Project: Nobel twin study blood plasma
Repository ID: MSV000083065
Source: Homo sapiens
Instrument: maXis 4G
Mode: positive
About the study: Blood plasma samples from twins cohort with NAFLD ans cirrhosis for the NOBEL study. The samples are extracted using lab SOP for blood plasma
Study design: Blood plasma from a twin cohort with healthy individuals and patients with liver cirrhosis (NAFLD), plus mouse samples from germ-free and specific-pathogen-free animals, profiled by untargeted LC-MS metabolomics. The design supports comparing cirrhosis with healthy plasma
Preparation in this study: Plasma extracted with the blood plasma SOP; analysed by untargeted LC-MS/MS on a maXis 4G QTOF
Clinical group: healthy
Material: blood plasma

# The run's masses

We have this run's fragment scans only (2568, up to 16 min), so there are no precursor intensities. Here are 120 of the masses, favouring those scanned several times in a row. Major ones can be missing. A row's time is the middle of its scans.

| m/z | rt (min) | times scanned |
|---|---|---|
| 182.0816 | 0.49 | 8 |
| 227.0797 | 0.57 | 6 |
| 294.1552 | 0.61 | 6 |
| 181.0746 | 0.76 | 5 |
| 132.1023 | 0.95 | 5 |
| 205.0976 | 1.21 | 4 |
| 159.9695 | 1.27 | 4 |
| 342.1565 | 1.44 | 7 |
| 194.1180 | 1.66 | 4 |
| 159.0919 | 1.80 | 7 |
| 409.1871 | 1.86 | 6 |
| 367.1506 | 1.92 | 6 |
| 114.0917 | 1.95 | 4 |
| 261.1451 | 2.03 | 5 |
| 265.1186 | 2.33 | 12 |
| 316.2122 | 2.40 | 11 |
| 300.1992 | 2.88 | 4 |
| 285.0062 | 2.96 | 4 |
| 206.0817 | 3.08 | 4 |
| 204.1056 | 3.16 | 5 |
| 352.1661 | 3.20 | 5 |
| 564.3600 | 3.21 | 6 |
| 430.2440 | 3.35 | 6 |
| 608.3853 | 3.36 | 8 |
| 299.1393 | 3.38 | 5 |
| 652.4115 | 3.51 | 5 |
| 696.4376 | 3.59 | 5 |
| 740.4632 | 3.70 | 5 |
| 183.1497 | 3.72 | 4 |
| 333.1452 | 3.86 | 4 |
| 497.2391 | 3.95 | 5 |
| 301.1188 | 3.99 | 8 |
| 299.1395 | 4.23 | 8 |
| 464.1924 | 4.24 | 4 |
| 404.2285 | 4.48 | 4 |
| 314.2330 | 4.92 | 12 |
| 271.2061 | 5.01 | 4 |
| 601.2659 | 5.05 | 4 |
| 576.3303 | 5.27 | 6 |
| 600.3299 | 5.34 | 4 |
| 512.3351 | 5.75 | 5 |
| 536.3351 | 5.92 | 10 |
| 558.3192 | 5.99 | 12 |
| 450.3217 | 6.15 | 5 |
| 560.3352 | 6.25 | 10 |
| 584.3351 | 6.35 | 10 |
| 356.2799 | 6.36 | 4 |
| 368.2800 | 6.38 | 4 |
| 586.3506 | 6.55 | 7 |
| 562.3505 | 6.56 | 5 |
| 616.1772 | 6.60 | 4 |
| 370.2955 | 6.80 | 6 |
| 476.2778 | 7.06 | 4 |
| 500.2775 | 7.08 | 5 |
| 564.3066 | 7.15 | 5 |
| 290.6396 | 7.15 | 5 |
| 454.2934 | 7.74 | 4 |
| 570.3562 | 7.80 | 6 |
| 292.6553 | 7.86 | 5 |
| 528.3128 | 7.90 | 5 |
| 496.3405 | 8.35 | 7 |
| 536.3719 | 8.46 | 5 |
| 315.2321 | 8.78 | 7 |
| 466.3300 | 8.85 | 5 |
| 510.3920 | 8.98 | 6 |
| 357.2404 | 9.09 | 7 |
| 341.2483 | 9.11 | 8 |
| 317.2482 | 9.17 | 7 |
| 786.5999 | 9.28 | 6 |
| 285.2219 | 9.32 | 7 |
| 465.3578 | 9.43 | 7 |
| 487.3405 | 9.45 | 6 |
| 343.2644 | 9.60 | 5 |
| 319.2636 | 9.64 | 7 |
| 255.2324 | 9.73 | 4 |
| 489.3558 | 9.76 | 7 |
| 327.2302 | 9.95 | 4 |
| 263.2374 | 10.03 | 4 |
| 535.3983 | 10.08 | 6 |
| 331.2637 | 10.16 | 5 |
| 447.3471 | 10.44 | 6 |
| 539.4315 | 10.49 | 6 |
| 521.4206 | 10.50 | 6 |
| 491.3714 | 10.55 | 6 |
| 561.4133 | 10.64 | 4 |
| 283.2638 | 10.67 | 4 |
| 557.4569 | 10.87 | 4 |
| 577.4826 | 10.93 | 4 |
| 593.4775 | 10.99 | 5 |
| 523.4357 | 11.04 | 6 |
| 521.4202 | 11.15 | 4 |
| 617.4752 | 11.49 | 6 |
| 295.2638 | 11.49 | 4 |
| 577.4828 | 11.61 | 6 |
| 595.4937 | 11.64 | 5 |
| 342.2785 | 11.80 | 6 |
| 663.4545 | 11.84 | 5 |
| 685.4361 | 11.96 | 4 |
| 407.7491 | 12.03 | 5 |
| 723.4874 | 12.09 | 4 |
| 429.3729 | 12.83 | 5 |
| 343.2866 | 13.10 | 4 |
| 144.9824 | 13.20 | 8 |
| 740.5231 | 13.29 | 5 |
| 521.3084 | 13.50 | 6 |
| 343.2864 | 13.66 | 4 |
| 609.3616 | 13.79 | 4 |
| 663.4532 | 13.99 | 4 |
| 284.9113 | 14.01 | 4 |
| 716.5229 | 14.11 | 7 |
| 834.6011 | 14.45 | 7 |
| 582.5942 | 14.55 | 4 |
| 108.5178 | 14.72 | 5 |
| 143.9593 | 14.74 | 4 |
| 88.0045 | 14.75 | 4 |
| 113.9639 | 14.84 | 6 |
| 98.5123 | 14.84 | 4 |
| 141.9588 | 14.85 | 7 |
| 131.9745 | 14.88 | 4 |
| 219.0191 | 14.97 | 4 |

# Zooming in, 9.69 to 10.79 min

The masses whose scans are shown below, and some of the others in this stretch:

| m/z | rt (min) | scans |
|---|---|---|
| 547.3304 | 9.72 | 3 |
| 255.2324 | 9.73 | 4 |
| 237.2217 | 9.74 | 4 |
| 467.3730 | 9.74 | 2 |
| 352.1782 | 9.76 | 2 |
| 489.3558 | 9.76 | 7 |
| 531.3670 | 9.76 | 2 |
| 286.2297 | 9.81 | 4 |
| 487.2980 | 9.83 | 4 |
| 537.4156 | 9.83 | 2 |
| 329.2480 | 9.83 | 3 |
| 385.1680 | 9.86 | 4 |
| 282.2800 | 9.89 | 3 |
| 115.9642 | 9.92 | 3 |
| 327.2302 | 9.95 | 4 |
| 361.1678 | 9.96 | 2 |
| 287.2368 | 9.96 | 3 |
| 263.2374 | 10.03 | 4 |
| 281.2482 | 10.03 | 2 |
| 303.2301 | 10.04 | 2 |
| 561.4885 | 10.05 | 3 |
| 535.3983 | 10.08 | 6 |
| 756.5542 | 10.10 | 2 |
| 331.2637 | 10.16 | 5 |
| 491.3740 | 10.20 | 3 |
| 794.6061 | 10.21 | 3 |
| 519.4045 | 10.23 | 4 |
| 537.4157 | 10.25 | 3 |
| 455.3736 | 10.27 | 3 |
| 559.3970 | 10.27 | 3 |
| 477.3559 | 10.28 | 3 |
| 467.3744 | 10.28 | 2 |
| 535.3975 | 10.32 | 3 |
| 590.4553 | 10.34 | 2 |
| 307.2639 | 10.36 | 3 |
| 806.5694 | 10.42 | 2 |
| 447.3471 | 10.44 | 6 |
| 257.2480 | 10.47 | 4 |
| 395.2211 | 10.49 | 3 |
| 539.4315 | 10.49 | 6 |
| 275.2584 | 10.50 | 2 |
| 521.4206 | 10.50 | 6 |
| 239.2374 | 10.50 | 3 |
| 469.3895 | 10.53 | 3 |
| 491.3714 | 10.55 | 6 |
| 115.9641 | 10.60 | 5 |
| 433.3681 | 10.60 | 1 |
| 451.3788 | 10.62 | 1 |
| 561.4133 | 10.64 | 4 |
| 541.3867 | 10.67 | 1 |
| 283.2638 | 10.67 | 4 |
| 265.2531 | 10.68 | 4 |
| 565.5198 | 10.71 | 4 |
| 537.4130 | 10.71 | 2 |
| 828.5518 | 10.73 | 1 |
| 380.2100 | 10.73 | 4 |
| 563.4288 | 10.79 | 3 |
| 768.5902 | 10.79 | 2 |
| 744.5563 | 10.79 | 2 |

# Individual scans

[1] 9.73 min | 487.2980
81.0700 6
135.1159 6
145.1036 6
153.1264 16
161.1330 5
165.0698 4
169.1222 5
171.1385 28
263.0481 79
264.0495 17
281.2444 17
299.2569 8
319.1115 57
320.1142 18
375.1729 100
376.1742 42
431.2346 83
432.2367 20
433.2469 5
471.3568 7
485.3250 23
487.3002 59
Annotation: Tentatively CC(C)(C)c1cc2c(c(C(C)(C)C)c1)OP(=O)(O)Oc1c(cc(C(C)(C)C)cc1C(C)(C)C)C2 (C29H43O4P, [M+H]+).
Structure candidates for C29H43O4P [M+H]+, most likely first: CC(C)(C)c1cc2c(c(C(C)(C)C)c1)OP(=O)(O)Oc1c(cc(C(C)(C)C)cc1C(C)(C)C)C2 (0.53); COP1(=O)Oc2c(cc(C(C)(C)C)cc2C(C)(C)C)-c2cc(C(C)(C)C)cc(C(C)(C)C)c2O1 (0.03); CC(C)(C)c1cc(C(C)(C)C)c2cc1Cc1cc(c(C(C)(C)C)cc1C(C)(C)C)OP(=O)(O)O2 (0.03); something else (0.41)
Peak assignments: 81.0700: C6H9+; 161.1330: C12H17+; 165.0698: C13H9+; 263.0481: C13H12O4P+; 375.1729: C21H28O4P+ (C8H16 lost); 431.2346: C25H36O4P+ (C4H8 lost); 487.3002: precursor

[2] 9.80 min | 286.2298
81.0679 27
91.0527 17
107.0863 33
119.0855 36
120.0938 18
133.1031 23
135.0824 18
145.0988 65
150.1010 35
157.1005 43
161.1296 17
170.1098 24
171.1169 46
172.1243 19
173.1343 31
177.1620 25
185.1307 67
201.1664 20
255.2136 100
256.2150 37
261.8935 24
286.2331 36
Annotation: Fragments with one fitting formula: 171.1169 C13H15+, 107.0863 C8H11+.

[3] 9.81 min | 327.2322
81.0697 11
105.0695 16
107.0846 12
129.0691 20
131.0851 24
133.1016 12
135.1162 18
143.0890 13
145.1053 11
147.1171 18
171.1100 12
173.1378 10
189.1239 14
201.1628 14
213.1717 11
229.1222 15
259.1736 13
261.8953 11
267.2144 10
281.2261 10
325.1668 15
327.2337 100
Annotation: Composition C22H31O2+; not identified further.

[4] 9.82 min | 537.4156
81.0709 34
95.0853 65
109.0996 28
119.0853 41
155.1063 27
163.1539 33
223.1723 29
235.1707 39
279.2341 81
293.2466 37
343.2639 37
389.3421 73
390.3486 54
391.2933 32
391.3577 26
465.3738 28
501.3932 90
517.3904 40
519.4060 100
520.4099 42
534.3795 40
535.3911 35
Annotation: Tentative composition C32H57O6+.
Peak assignments: 81.0709: C6H9+; 95.0853: C7H11+; 119.0853: C9H11+; 155.1063: C9H15O2+; 235.1707: C15H23O2+; 389.3421: C26H45O2+ (C6H12O4 lost); 390.3486: C26H46O2+•; 391.3577: C26H47O2+ (C6H10O4 lost); 465.3738: C32H49O2+; 501.3932: C32H53O4+ (2 H2O lost); 519.4060: C32H55O5+ (H2O lost)

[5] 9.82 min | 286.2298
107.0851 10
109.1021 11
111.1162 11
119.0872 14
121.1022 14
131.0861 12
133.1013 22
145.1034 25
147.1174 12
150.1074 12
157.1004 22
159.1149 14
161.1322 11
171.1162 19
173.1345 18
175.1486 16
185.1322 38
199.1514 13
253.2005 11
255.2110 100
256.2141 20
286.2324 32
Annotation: Fragments with one fitting formula: 147.1174 C11H15+, 133.1013 C10H13+, 131.0861 C10H11+.

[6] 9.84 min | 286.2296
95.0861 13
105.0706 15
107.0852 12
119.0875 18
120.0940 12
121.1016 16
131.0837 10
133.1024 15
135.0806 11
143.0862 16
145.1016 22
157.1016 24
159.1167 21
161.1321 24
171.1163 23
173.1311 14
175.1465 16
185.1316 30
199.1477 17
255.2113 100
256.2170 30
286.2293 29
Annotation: Fragments with one fitting formula: 159.1167 C12H15+, 157.1016 C12H13+, 145.1016 C11H13+, 143.0862 C11H11+, 121.1016 C9H13+, 105.0706 C8H9+, 95.0861 C7H11+.

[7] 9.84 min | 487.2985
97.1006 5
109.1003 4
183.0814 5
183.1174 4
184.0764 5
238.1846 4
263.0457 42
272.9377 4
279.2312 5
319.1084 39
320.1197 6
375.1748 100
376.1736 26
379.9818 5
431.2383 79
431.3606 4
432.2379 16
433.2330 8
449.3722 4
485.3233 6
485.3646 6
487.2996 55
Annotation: Tentative composition C29H44O4P+. This scan alone may not settle the call.

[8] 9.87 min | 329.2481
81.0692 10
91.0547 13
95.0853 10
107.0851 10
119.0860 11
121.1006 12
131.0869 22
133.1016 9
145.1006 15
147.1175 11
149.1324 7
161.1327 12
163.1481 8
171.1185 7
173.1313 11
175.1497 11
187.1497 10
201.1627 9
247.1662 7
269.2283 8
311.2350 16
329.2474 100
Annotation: Composition C22H33O2+; not identified further.
Peak assignments: 81.0692: C6H9+; 91.0547: C7H7+; 95.0853: C7H11+; 107.0851: C8H11+; 119.0860: C9H11+; 121.1006: C9H13+; 133.1016: C10H13+ (C12H20O2 lost); 145.1006: C11H13+ (C11H20O2 lost); 147.1175: C11H15+ (C11H18O2 lost); 149.1324: C11H17+ (C11H16O2 lost); 161.1327: C12H17+ (C10H16O2 lost); 163.1481: C12H19+ (C10H14O2 lost); 329.2474: precursor

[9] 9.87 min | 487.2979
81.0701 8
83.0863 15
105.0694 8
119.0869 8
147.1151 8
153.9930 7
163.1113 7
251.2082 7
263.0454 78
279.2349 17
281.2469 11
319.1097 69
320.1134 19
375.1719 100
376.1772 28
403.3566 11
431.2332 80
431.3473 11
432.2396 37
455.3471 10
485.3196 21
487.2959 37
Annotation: Composition C29H44O4P+; not identified further. This scan alone may not settle the call.

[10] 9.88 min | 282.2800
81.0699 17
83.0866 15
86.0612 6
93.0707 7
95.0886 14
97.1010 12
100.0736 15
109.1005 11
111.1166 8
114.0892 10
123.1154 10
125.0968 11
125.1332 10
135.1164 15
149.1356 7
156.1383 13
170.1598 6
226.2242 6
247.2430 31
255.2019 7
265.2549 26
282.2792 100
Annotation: Probably FA 18:1 amide, C18H35NO, as [M+H]+.

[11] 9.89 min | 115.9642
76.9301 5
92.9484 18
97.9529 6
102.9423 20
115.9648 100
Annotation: Likely inorganic or metal-containing ion.

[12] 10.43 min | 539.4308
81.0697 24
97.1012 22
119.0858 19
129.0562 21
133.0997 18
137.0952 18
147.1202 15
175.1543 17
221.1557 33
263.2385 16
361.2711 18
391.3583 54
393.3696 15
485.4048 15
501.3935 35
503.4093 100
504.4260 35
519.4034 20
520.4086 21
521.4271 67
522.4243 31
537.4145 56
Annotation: Tentative composition C32H59O6+.

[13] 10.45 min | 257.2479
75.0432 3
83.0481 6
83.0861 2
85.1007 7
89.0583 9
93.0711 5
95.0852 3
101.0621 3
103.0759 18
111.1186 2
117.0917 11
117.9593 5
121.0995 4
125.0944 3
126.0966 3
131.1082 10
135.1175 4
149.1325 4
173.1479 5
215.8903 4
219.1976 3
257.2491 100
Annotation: Composition C16H33O2+; not identified further.

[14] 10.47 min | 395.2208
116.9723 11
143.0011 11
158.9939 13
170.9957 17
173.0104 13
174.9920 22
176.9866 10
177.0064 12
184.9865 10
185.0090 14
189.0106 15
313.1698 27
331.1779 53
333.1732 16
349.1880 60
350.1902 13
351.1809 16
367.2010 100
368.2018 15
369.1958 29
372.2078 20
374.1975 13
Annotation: Reads as iron adduct ion (FeC17H38N3O2Na+).

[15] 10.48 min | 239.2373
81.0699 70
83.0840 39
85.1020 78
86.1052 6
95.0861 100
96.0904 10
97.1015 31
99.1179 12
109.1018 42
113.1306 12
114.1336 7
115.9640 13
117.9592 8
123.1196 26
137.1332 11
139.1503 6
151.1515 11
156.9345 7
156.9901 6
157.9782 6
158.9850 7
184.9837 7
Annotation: Tentatively Palmitic acid, CCCCCCCCCCCCCCCC(=O)O or a related isomer (C16H32O2, [M+H-H2O]+). This scan alone may not settle the call.
Peak assignments: 81.0699: C6H9+ (C10H22O lost); 85.1020: C6H13+ (C10H18O lost); 95.0861: C7H11+ (C9H20O lost); 97.1015: C7H13+ (C9H18O lost); 99.1179: C7H15+ (C9H16O lost); 109.1018: C8H13+ (C8H18O lost); 137.1332: C10H17+ (C6H14O lost)

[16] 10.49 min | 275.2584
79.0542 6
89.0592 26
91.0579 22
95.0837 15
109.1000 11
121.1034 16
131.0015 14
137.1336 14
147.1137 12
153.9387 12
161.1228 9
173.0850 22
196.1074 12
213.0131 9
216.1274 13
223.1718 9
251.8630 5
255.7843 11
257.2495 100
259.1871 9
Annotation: Tentative composition C16H35O3+. This scan alone may not settle the call.

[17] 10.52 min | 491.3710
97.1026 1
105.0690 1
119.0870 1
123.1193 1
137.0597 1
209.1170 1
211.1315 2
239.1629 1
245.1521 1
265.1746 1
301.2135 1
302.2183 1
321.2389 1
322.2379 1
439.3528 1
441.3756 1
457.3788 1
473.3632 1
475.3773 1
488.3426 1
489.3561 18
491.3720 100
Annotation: Tentative composition C28H52NaO5+.

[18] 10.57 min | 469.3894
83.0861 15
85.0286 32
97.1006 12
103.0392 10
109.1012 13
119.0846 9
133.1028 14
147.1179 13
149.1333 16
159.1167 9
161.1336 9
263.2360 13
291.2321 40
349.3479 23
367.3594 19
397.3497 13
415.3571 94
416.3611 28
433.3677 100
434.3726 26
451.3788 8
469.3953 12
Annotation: Tentative composition C28H53O5+.
Peak assignments: 83.0861: C6H11+; 85.0286: C4H5O2+; 97.1006: C7H13+; 103.0392: C4H7O3+; 109.1012: C8H13+; 147.1179: C11H15+; 149.1333: C11H17+; 159.1167: C12H15+; 161.1336: C12H17+; 349.3479: C24H45O+ (C4H8O4 lost); 415.3571: C28H47O2+ (3 H2O lost); 433.3677: C28H49O3+ (2 H2O lost); 451.3788: C28H51O4+ (H2O lost)

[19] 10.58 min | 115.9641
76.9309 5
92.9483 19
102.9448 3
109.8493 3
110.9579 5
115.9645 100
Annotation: Likely inorganic or metal-containing ion.

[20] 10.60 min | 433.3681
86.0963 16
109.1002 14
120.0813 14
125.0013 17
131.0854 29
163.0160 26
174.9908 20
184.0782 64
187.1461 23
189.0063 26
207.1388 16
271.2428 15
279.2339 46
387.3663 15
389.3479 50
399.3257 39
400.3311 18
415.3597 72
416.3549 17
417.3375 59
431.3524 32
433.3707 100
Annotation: Fragments with one fitting formula: 131.0854 C10H11+, 120.0813 C8H10N+, 86.0963 C5H12N+. Commonly read as 120.0813 (phenylalanine immonium), 86.0963 (leucine or isoleucine immonium), though other structures fit.

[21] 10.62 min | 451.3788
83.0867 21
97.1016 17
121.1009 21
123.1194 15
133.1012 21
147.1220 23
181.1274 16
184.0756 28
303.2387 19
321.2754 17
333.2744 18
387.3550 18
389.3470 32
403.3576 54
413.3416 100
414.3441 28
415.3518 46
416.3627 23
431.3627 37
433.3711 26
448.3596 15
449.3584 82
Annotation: Composition C28H51O4+; not identified further.

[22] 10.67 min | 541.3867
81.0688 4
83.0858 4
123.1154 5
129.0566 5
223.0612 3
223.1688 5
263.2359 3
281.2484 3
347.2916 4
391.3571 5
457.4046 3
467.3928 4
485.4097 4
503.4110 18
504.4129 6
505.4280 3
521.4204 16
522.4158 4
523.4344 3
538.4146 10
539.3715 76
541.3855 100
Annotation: Tentative composition C32H54NaO5+. This ion alone may not settle the call.

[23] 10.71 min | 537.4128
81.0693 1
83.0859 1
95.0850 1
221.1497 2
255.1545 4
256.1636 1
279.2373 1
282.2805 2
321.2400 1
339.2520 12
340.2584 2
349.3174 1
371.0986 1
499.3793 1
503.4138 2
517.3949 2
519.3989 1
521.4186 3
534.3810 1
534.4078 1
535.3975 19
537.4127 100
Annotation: Ion C30H58NaO6+, likely [M+Na]+ of C30H58O6; structure open.

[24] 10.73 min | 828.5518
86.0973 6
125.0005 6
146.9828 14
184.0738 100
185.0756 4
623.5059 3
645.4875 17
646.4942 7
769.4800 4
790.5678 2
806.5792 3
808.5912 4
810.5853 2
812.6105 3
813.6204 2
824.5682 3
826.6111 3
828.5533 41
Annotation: Tentative composition C46H80NNaO8P+. Class: Glycerophospholipids.
Peak assignments: 86.0973: C5H12N+; 146.9828: C2H5NaO4P+; 769.4800: C43H71NaO8P+ (C3H9N lost); 828.5533: precursor

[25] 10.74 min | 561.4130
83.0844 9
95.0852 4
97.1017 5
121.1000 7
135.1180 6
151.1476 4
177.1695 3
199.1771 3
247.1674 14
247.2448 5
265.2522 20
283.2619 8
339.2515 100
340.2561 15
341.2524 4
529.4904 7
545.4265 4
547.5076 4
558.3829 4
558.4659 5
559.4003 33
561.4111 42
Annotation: Tentative composition C32H58NaO6+. This ion alone may not settle the call.
Peak assignments: 95.0852: C7H11+; 97.1017: C7H13+; 135.1180: C10H15+; 247.1674: C14H24NaO2+; 265.2522: C18H33O+; 339.2515: C18H36NaO4+; 561.4111: precursor

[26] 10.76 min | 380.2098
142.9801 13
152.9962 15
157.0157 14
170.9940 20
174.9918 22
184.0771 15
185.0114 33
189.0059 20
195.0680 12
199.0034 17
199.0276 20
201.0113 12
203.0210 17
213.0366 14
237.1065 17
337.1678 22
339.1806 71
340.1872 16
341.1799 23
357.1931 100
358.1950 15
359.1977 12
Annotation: Likely metal adduct ion.

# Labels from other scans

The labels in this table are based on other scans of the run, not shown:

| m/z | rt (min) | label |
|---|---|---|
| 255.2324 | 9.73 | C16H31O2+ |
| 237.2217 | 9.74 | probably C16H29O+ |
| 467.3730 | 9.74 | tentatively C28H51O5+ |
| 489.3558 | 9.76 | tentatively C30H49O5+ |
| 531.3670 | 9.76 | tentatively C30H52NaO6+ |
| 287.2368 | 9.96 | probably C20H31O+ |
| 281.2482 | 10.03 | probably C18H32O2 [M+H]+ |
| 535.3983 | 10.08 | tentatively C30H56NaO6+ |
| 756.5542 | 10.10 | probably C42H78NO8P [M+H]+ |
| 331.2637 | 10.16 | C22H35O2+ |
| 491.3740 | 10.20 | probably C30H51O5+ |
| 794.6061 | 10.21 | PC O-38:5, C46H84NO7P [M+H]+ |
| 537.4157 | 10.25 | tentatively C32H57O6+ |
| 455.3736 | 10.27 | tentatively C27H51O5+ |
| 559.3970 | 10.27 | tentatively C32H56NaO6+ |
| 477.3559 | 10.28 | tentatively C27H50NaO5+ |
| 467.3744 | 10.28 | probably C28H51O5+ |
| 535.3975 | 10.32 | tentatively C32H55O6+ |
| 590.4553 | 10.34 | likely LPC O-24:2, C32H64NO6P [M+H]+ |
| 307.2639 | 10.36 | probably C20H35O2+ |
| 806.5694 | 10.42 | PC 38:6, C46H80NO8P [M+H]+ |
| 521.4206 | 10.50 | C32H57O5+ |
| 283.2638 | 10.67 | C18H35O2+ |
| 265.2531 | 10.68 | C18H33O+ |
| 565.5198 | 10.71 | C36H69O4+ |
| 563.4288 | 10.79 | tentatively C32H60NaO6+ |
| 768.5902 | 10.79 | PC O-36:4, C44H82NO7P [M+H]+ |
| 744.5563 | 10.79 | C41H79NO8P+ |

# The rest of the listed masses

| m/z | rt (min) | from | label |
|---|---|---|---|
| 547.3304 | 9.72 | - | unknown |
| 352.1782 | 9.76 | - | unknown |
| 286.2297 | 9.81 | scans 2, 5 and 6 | unknown |
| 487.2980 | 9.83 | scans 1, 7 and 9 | tentatively CC(C)(C)c1cc2c(c(C(C)(C)C)c1)OP(=O)(O)Oc1c(cc(C(C)(C)C)cc1C(C)(C)C)C2, C29H43O4P [M+H]+, usually a lab contaminant |
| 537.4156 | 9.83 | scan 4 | tentatively C32H57O6+ |
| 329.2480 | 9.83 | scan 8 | C22H33O2+ |
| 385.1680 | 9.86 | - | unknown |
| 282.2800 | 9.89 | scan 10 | likely FA 18:1 amide, C18H35NO [M+H]+, usually a lab contaminant |
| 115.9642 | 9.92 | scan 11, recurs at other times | probably an inorganic or metal-containing ion (perhaps background, or a peak's tail) |
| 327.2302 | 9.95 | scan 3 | probably C22H31O2+ |
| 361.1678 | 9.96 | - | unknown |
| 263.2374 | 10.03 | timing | probably [M+H-H2O]+ of the molecule that gives 281.2482 (C18H32O2) |
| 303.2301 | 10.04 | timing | probably [M+Na]+ of the molecule that gives 281.2482 (C18H32O2) |
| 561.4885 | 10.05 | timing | probably [2M+H]+ of the molecule that gives 281.2482 (C18H32O2) |
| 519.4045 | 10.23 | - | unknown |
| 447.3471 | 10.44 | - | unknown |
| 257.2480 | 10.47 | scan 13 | probably C16H33O2+ |
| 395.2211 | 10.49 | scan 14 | probably an iron adduct ion |
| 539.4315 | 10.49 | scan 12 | tentatively C32H59O6+ |
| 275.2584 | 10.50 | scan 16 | tentatively C16H35O3+ |
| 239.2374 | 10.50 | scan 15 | tentatively Palmitic acid or an isomer, C16H32O2 [M+H-H2O]+ |
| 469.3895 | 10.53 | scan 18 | tentatively C28H53O5+ |
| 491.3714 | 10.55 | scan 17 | tentatively C28H52NaO5+ |
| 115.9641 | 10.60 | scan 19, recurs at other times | probably an inorganic or metal-containing ion (perhaps background, or a peak's tail) |
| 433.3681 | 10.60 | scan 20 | unknown |
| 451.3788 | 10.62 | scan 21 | probably C28H51O4+ |
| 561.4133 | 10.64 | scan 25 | tentatively C32H58NaO6+ |
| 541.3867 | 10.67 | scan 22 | tentatively C32H54NaO5+ |
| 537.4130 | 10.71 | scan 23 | probably C30H58O6 [M+Na]+ |
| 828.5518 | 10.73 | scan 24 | tentatively C46H80NNaO8P+ |
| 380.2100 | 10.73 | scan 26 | probably a metal adduct ion |

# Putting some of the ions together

- At 10.03 min, 4 masses probably come from one molecule, C18H32O2: 281.2482 [M+H]+, 303.2301 [M+Na]+, 263.2374 [M+H-H2O]+ and 561.4885 [2M+H]+.